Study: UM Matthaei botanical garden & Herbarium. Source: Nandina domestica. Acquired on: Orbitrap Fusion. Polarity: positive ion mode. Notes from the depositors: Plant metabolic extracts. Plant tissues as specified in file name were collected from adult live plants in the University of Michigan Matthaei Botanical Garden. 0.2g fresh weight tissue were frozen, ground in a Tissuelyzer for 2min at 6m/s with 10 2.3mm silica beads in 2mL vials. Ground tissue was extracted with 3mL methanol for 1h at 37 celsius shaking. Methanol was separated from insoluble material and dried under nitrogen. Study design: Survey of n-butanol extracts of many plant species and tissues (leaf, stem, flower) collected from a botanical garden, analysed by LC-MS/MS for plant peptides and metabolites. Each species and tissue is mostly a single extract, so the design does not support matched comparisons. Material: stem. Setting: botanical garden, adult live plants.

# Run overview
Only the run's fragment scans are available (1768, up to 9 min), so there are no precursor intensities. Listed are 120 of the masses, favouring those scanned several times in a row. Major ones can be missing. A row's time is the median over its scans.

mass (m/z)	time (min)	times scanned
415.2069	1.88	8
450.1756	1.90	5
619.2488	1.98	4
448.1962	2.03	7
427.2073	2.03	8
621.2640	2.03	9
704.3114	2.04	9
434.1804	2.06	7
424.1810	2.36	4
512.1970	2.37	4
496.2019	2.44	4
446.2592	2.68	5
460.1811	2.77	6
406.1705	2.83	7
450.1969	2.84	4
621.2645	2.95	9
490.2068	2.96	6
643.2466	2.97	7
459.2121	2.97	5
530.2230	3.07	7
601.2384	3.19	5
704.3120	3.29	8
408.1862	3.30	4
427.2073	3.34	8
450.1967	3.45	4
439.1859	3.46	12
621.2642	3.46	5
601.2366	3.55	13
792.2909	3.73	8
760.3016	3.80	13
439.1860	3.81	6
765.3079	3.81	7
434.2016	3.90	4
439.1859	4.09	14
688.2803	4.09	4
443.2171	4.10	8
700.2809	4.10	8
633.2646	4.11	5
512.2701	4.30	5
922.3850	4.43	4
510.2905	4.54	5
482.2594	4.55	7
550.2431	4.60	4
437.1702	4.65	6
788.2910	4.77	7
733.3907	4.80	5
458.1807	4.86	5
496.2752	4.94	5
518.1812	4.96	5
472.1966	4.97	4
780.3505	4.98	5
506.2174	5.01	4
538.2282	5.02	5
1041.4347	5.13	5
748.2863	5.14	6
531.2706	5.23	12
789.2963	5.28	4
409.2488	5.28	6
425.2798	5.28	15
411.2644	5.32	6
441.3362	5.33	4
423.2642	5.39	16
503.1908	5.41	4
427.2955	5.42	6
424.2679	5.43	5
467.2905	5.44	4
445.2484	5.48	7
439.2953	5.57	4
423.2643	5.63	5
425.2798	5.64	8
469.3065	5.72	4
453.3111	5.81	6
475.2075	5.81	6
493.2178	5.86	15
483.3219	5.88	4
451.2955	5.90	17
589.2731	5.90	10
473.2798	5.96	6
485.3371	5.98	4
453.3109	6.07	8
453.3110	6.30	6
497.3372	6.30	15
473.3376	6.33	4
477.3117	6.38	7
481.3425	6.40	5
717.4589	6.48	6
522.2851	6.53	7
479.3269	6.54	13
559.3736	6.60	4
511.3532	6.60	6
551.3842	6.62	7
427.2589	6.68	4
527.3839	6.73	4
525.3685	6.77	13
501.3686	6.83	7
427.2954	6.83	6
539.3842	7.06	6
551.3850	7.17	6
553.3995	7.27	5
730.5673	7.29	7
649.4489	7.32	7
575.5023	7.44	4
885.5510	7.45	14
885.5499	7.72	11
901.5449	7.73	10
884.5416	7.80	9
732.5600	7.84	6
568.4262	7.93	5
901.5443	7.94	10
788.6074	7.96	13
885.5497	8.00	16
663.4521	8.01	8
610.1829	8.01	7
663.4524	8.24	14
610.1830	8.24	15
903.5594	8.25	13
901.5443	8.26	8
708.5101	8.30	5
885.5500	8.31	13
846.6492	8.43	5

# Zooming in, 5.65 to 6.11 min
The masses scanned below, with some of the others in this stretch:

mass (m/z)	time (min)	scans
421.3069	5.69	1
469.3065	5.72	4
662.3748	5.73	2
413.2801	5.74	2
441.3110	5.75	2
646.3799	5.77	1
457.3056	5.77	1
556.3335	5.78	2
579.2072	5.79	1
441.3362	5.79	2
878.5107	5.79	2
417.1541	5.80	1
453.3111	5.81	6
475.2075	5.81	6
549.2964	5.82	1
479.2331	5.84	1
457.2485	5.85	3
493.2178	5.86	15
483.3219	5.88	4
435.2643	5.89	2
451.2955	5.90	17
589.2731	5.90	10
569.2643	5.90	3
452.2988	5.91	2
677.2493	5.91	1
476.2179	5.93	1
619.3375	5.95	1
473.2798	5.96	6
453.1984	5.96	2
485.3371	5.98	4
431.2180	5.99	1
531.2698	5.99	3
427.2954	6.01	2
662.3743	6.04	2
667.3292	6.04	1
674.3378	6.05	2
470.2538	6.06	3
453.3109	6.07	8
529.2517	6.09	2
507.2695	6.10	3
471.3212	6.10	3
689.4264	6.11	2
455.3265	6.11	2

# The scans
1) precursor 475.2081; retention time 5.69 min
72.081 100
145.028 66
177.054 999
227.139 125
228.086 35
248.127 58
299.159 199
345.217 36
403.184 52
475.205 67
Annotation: Ion C24H31N2O8+, likely [M+H]+ of C24H30N2O8; structure open. Estimated probability 0.92.
Fragment ions: 72.081 = C4H10N+; 145.028 = C9H5O2+; 227.139 = C11H19N2O3+; 248.127 = C14H18NO3+; 299.159 = C14H23N2O5+; 475.205 = C24H31N2O8+ (precursor)

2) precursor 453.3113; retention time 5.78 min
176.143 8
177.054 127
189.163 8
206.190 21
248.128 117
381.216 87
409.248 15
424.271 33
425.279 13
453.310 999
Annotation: Ion formula probably C28H41N2O3+. This scan alone may not settle the call. Estimated probability 0.74.
Fragment ions: 176.143 = C12H18N+; 189.163 = C14H21+; 206.190 = C14H24N+; 248.128 = C14H18NO3+; 381.216 = C23H29N2O3+; 409.248 = C25H33N2O3+; 424.271 = C26H36N2O3+•; 425.279 = C26H37N2O3+; 453.310 = C28H41N2O3+ (precursor)

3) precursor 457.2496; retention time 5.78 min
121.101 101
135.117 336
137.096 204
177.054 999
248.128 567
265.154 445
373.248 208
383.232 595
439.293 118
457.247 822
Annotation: The ion is C29H33N2O3+. This scan alone may not settle the call. Estimated probability 0.92.
Fragment ions: 121.101 = C9H13+; 135.117 = C10H15+; 137.096 = C9H13O+; 248.128 = C14H18NO3+; 265.154 = C14H21N2O3+; 457.247 = C29H33N2O3+ (precursor)

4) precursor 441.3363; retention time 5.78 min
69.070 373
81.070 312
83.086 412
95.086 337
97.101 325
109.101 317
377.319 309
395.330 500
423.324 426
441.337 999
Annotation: The ion is C29H45O3+. Estimated probability 0.97.
Fragment ions: 69.070 = C5H9+; 81.070 = C6H9+; 83.086 = C6H11+; 95.086 = C7H11+; 97.101 = C7H13+; 109.101 = C8H13+; 377.319 = C28H41+; 395.330 = C28H43O+; 423.324 = C29H43O2+; 441.337 = C29H45O3+ (precursor)

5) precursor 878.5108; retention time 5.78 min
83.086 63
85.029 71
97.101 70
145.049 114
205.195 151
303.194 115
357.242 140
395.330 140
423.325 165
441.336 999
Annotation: Ion formula probably C43H76NO17+. Estimated probability 0.80.
Fragment ions: 83.086 = C6H11+; 85.029 = C4H5O2+; 97.101 = C7H13+; 145.049 = C6H9O4+; 205.195 = C15H25+; 303.194 = C19H27O3+; 357.242 = C23H33O3+; 395.330 = C28H43O+; 423.325 = C29H43O2+; 441.336 = C29H45O3+

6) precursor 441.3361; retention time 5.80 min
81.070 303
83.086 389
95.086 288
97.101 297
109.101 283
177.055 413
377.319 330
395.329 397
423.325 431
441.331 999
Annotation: Losses from the precursor: H2O to 423.325, CH2O2 + H2O to 377.319. By mass alone: 109.101 C8H13+, 97.101 C7H13+, 95.086 C7H11+, 83.086 C6H11+, 81.070 C6H9+.

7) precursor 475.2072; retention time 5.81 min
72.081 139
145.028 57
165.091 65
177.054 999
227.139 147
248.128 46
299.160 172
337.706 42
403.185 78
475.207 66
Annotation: Ion C24H31N2O8+, likely [M+H]+ of C24H30N2O8; structure open. Estimated probability 0.91.
Fragment ions: 72.081 = C4H10N+; 145.028 = C9H5O2+; 165.091 = C10H13O2+; 227.139 = C11H19N2O3+; 248.128 = C14H18NO3+; 299.160 = C14H23N2O5+; 403.185 = C21H27N2O6+; 475.207 = C24H31N2O8+ (precursor)

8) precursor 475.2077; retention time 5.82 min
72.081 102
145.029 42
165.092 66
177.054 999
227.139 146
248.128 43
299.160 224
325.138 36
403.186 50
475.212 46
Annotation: Ion C24H31N2O8+, likely [M+H]+ of C24H30N2O8; structure open. Estimated probability 0.92.
Fragment ions: 72.081 = C4H10N+; 145.029 = C9H5O2+; 165.092 = C10H13O2+; 227.139 = C11H19N2O3+; 248.128 = C14H18NO3+; 299.160 = C14H23N2O5+; 403.186 = C21H27N2O6+; 475.212 = C24H31N2O8+ (precursor)

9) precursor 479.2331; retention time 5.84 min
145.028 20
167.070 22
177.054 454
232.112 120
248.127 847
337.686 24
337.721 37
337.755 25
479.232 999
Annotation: Formula candidates: C31H31N2O3+, score 0.27.

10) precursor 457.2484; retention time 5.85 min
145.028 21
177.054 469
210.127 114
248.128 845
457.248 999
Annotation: The ion is C29H33N2O3+. Estimated probability 0.98.
Fragment ions: 210.127 = C15H16N+; 248.128 = C14H18NO3+; 457.248 = C29H33N2O3+ (precursor)

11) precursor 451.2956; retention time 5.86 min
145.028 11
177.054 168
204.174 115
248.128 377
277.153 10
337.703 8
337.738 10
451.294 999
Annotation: Ion formula probably C28H39N2O3+. Estimated probability 0.65.
Fragment ions: 204.174 = C14H22N+; 248.128 = C14H18NO3+; 451.294 = C28H39N2O3+ (precursor)

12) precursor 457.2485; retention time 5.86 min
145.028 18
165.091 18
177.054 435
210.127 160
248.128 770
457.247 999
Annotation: The ion is C29H33N2O3+. Estimated probability 0.98.
Fragment ions: 210.127 = C15H16N+; 248.128 = C14H18NO3+; 457.247 = C29H33N2O3+ (precursor)

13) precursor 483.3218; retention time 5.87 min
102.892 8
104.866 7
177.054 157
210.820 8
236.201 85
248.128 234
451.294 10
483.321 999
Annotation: The ion is C29H43N2O4+. Estimated probability 0.93.
Fragment ions: 236.201 = C15H26NO+; 248.128 = C14H18NO3+; 451.294 = C28H39N2O3+; 483.321 = C29H43N2O4+ (precursor)

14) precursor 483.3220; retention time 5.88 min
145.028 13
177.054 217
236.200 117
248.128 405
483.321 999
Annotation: Ion formula probably C29H43N2O4+. Estimated probability 0.82.
Fragment ions: 236.200 = C15H26NO+; 248.128 = C14H18NO3+; 483.321 = C29H43N2O4+ (precursor)

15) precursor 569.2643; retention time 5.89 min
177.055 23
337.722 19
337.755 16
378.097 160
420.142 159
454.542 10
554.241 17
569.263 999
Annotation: Formula candidates: C34H37N2O6+, score 0.37.

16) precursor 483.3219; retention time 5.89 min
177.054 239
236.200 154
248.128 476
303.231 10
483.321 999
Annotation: The ion is C29H43N2O4+. Estimated probability 0.93.
Fragment ions: 236.200 = C15H26NO+; 248.128 = C14H18NO3+; 483.321 = C29H43N2O4+ (precursor)

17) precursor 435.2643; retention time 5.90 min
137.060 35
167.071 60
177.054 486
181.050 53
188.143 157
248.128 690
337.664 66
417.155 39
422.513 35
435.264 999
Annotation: The ion is C27H35N2O3+. Estimated probability 0.98.
Fragment ions: 137.060 = C8H9O2+; 167.071 = C9H11O3+; 188.143 = C13H18N+; 248.128 = C14H18NO3+; 435.264 = C27H35N2O3+ (precursor)

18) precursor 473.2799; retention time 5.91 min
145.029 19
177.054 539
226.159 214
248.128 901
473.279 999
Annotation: The ion is C30H37N2O3+. Estimated probability 0.96.
Fragment ions: 226.159 = C16H20N+; 248.128 = C14H18NO3+; 473.279 = C30H37N2O3+ (precursor)

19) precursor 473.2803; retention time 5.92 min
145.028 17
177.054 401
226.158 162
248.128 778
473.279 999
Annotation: The ion is C30H37N2O3+. Estimated probability 0.96.
Fragment ions: 226.158 = C16H20N+; 248.128 = C14H18NO3+; 473.279 = C30H37N2O3+ (precursor)

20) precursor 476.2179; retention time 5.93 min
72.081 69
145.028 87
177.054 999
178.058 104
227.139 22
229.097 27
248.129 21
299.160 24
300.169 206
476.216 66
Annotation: Ion C27H30N3O5+, likely [M+H]+ of C27H29N3O5; structure open. Estimated probability 0.82.
Fragment ions: 72.081 = C4H10N+; 145.028 = C9H5O2+; 300.169 = C17H22N3O2+; 476.216 = C27H30N3O5+ (precursor)

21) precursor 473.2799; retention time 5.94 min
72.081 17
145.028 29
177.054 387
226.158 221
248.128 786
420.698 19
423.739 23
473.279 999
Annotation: The ion is C30H37N2O3+. Estimated probability 0.96.
Fragment ions: 226.158 = C16H20N+; 248.128 = C14H18NO3+; 473.279 = C30H37N2O3+ (precursor)

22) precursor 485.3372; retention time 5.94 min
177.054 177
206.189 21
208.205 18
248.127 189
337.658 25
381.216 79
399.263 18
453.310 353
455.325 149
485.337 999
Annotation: Ion formula probably C29H45N2O4+. Estimated probability 0.80.
Fragment ions: 206.189 = C14H24N+; 208.205 = C14H26N+; 248.127 = C14H18NO3+; 399.263 = C24H35N2O3+; 453.310 = C28H41N2O3+; 455.325 = C28H43N2O3+; 485.337 = C29H45N2O4+ (precursor)

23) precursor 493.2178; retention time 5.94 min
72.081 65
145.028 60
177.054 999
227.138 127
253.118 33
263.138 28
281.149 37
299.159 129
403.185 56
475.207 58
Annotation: Ion C24H33N2O9+, likely [M+H]+ of C24H32N2O9; structure open. Estimated probability 0.87.
Fragment ions: 72.081 = C4H10N+; 145.028 = C9H5O2+; 227.138 = C11H19N2O3+; 299.159 = C14H23N2O5+; 403.185 = C21H27N2O6+; 475.207 = C24H31N2O8+

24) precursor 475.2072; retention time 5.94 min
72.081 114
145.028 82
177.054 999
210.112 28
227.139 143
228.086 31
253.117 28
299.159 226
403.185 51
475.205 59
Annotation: Comes out with scan 23, and together they fit one molecule, C24H32N2O9, as [M+H]+ there and [M+H-H2O]+ here. That would make the ion C24H31N2O8+.
Fragment ions: 72.081 = C4H10N+; 145.028 = C9H5O2+; 227.139 = C11H19N2O3+; 299.159 = C14H23N2O5+; 403.185 = C21H27N2O6+; 475.205 = C24H31N2O8+ (precursor)

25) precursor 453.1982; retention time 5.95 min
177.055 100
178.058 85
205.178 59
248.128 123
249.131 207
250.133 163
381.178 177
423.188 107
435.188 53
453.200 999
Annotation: Losses from the precursor: H2O to 435.188, CH2O to 423.188.

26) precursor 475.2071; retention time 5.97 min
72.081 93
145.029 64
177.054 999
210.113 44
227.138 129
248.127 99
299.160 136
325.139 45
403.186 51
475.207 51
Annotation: Elutes with scan 23, and together they fit one molecule, C24H32N2O9, as [M+H]+ there and [M+H-H2O]+ here. That would make the ion C24H31N2O8+.
Fragment ions: 72.081 = C4H10N+; 145.029 = C9H5O2+; 210.113 = C11H16NO3+; 227.138 = C11H19N2O3+; 248.127 = C14H18NO3+; 299.160 = C14H23N2O5+; 325.139 = C15H21N2O6+; 403.186 = C21H27N2O6+; 475.207 = C24H31N2O8+ (precursor)

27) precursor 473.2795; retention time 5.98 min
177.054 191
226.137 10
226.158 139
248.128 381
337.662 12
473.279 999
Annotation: The ion is C30H37N2O3+. Estimated probability 0.96.
Fragment ions: 226.158 = C16H20N+; 248.128 = C14H18NO3+; 473.279 = C30H37N2O3+ (precursor)

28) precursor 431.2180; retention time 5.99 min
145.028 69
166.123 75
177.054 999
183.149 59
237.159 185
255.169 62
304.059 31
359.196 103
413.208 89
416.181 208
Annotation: Formula candidates: C23H31N2O6+, score 0.64. The first would be C23H30N2O6 as [M+H]+. If C23H31N2O6+: fragment formulas: 413.208 C23H29N2O5+, 359.196 C20H27N2O4+, 255.169 C13H23N2O3+, 237.159 C13H21N2O2+, 183.149 C10H19N2O+, 166.123 C10H16NO+, 145.028 C9H5O2+.

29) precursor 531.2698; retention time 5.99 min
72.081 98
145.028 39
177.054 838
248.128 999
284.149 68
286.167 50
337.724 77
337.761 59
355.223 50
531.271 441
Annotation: Formula candidates: C28H39N2O8+, score 0.51. If C28H39N2O8+: assigned ions: 355.223 C18H31N2O5+, 284.149 C14H22NO5+, 248.128 C14H18NO3+, 72.081 C4H10N+.

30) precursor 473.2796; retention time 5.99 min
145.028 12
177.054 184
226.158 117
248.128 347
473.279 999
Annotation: The ion is C30H37N2O3+. Estimated probability 0.96.
Fragment ions: 226.158 = C16H20N+; 248.128 = C14H18NO3+; 473.279 = C30H37N2O3+ (precursor)

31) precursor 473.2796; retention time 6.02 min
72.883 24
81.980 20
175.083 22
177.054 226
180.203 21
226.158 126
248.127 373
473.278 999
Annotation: The ion is C30H37N2O3+. Estimated probability 0.96.
Fragment ions: 248.127 = C14H18NO3+; 473.278 = C30H37N2O3+ (precursor)

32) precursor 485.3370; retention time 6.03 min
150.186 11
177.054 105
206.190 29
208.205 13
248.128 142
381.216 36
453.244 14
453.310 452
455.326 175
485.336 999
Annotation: Ion formula probably C29H45N2O4+. Estimated probability 0.80.
Fragment ions: 206.190 = C14H24N+; 248.128 = C14H18NO3+; 453.310 = C28H41N2O3+; 455.326 = C28H43N2O3+; 485.336 = C29H45N2O4+ (precursor)

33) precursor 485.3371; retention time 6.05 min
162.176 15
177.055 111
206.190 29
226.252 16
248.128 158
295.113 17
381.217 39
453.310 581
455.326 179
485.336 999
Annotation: Ion formula probably C29H45N2O4+. Estimated probability 0.80.
Fragment ions: 206.190 = C14H24N+; 248.128 = C14H18NO3+; 453.310 = C28H41N2O3+; 455.326 = C28H43N2O3+; 485.336 = C29H45N2O4+ (precursor)

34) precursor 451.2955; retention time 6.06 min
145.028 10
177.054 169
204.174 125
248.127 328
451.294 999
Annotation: Ion formula probably C28H39N2O3+. Estimated probability 0.65.
Fragment ions: 204.174 = C14H22N+; 248.127 = C14H18NO3+; 451.294 = C28H39N2O3+ (precursor)

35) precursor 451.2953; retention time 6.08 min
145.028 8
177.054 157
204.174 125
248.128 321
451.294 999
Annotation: Ion formula probably C28H39N2O3+. Estimated probability 0.65.
Fragment ions: 204.174 = C14H22N+; 248.128 = C14H18NO3+; 451.294 = C28H39N2O3+ (precursor)

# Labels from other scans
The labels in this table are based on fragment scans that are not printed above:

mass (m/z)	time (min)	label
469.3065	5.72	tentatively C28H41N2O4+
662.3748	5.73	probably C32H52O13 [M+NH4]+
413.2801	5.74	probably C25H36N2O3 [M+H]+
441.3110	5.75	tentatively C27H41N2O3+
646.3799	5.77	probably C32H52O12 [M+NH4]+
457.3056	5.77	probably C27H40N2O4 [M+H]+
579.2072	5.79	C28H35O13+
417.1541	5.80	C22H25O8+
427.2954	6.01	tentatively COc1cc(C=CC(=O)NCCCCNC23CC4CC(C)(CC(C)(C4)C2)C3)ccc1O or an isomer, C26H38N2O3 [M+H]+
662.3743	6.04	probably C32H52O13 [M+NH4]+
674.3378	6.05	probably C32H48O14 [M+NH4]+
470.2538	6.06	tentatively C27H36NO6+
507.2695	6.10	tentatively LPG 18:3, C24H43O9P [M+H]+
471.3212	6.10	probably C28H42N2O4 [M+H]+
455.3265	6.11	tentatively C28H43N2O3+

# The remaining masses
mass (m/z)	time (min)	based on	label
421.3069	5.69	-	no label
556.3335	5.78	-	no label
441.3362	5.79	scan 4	C29H45O3+
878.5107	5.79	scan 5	tentatively C43H76NO17+
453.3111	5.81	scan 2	tentatively C28H41N2O3+
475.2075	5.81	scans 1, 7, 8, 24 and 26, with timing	probably [M+H-H2O]+ of the molecule that gives 493.2178 (C24H32N2O9)
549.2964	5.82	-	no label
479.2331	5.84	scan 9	no label
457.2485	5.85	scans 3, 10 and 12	probably C29H33N2O3+
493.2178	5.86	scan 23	probably C24H32N2O9 [M+H]+
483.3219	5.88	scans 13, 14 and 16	C29H43N2O4+
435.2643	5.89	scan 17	C27H35N2O3+
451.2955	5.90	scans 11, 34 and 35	tentatively C28H39N2O3+
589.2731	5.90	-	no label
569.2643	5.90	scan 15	no label
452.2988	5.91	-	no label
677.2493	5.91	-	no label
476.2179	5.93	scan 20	probably C27H29N3O5 [M+H]+
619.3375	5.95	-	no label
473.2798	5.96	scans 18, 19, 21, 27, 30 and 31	C30H37N2O3+
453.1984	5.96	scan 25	no label
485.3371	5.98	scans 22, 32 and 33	tentatively C29H45N2O4+
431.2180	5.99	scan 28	no label
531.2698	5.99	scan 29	no label
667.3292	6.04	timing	probably [M+Na]+ of the molecule that gives 662.3743 (C32H52O13)
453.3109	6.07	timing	probably [M+H-H2O]+ of the molecule that gives 471.3212 (C28H42N2O4)
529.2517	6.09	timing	probably [M+Na]+ of the molecule that gives 507.2695 (tentatively LPG 18:3)
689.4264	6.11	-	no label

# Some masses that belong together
- At 5.86 min, 2 masses probably come from one molecule, C24H32N2O9: 493.2178 [M+H]+ and 475.2075 [M+H-H2O]+.
- At 6.04 min, 2 masses probably come from one molecule, C32H52O13: 662.3743 [M+NH4]+ and 667.3292 [M+Na]+.
- At 6.10 min, 2 masses probably come from one molecule, tentatively LPG 18:3 (C24H43O9P): 507.2695 [M+H]+ and 529.2517 [M+Na]+.
- At 6.10 min, 2 masses probably come from one molecule, C28H42N2O4: 471.3212 [M+H]+ and 453.3109 [M+H-H2O]+.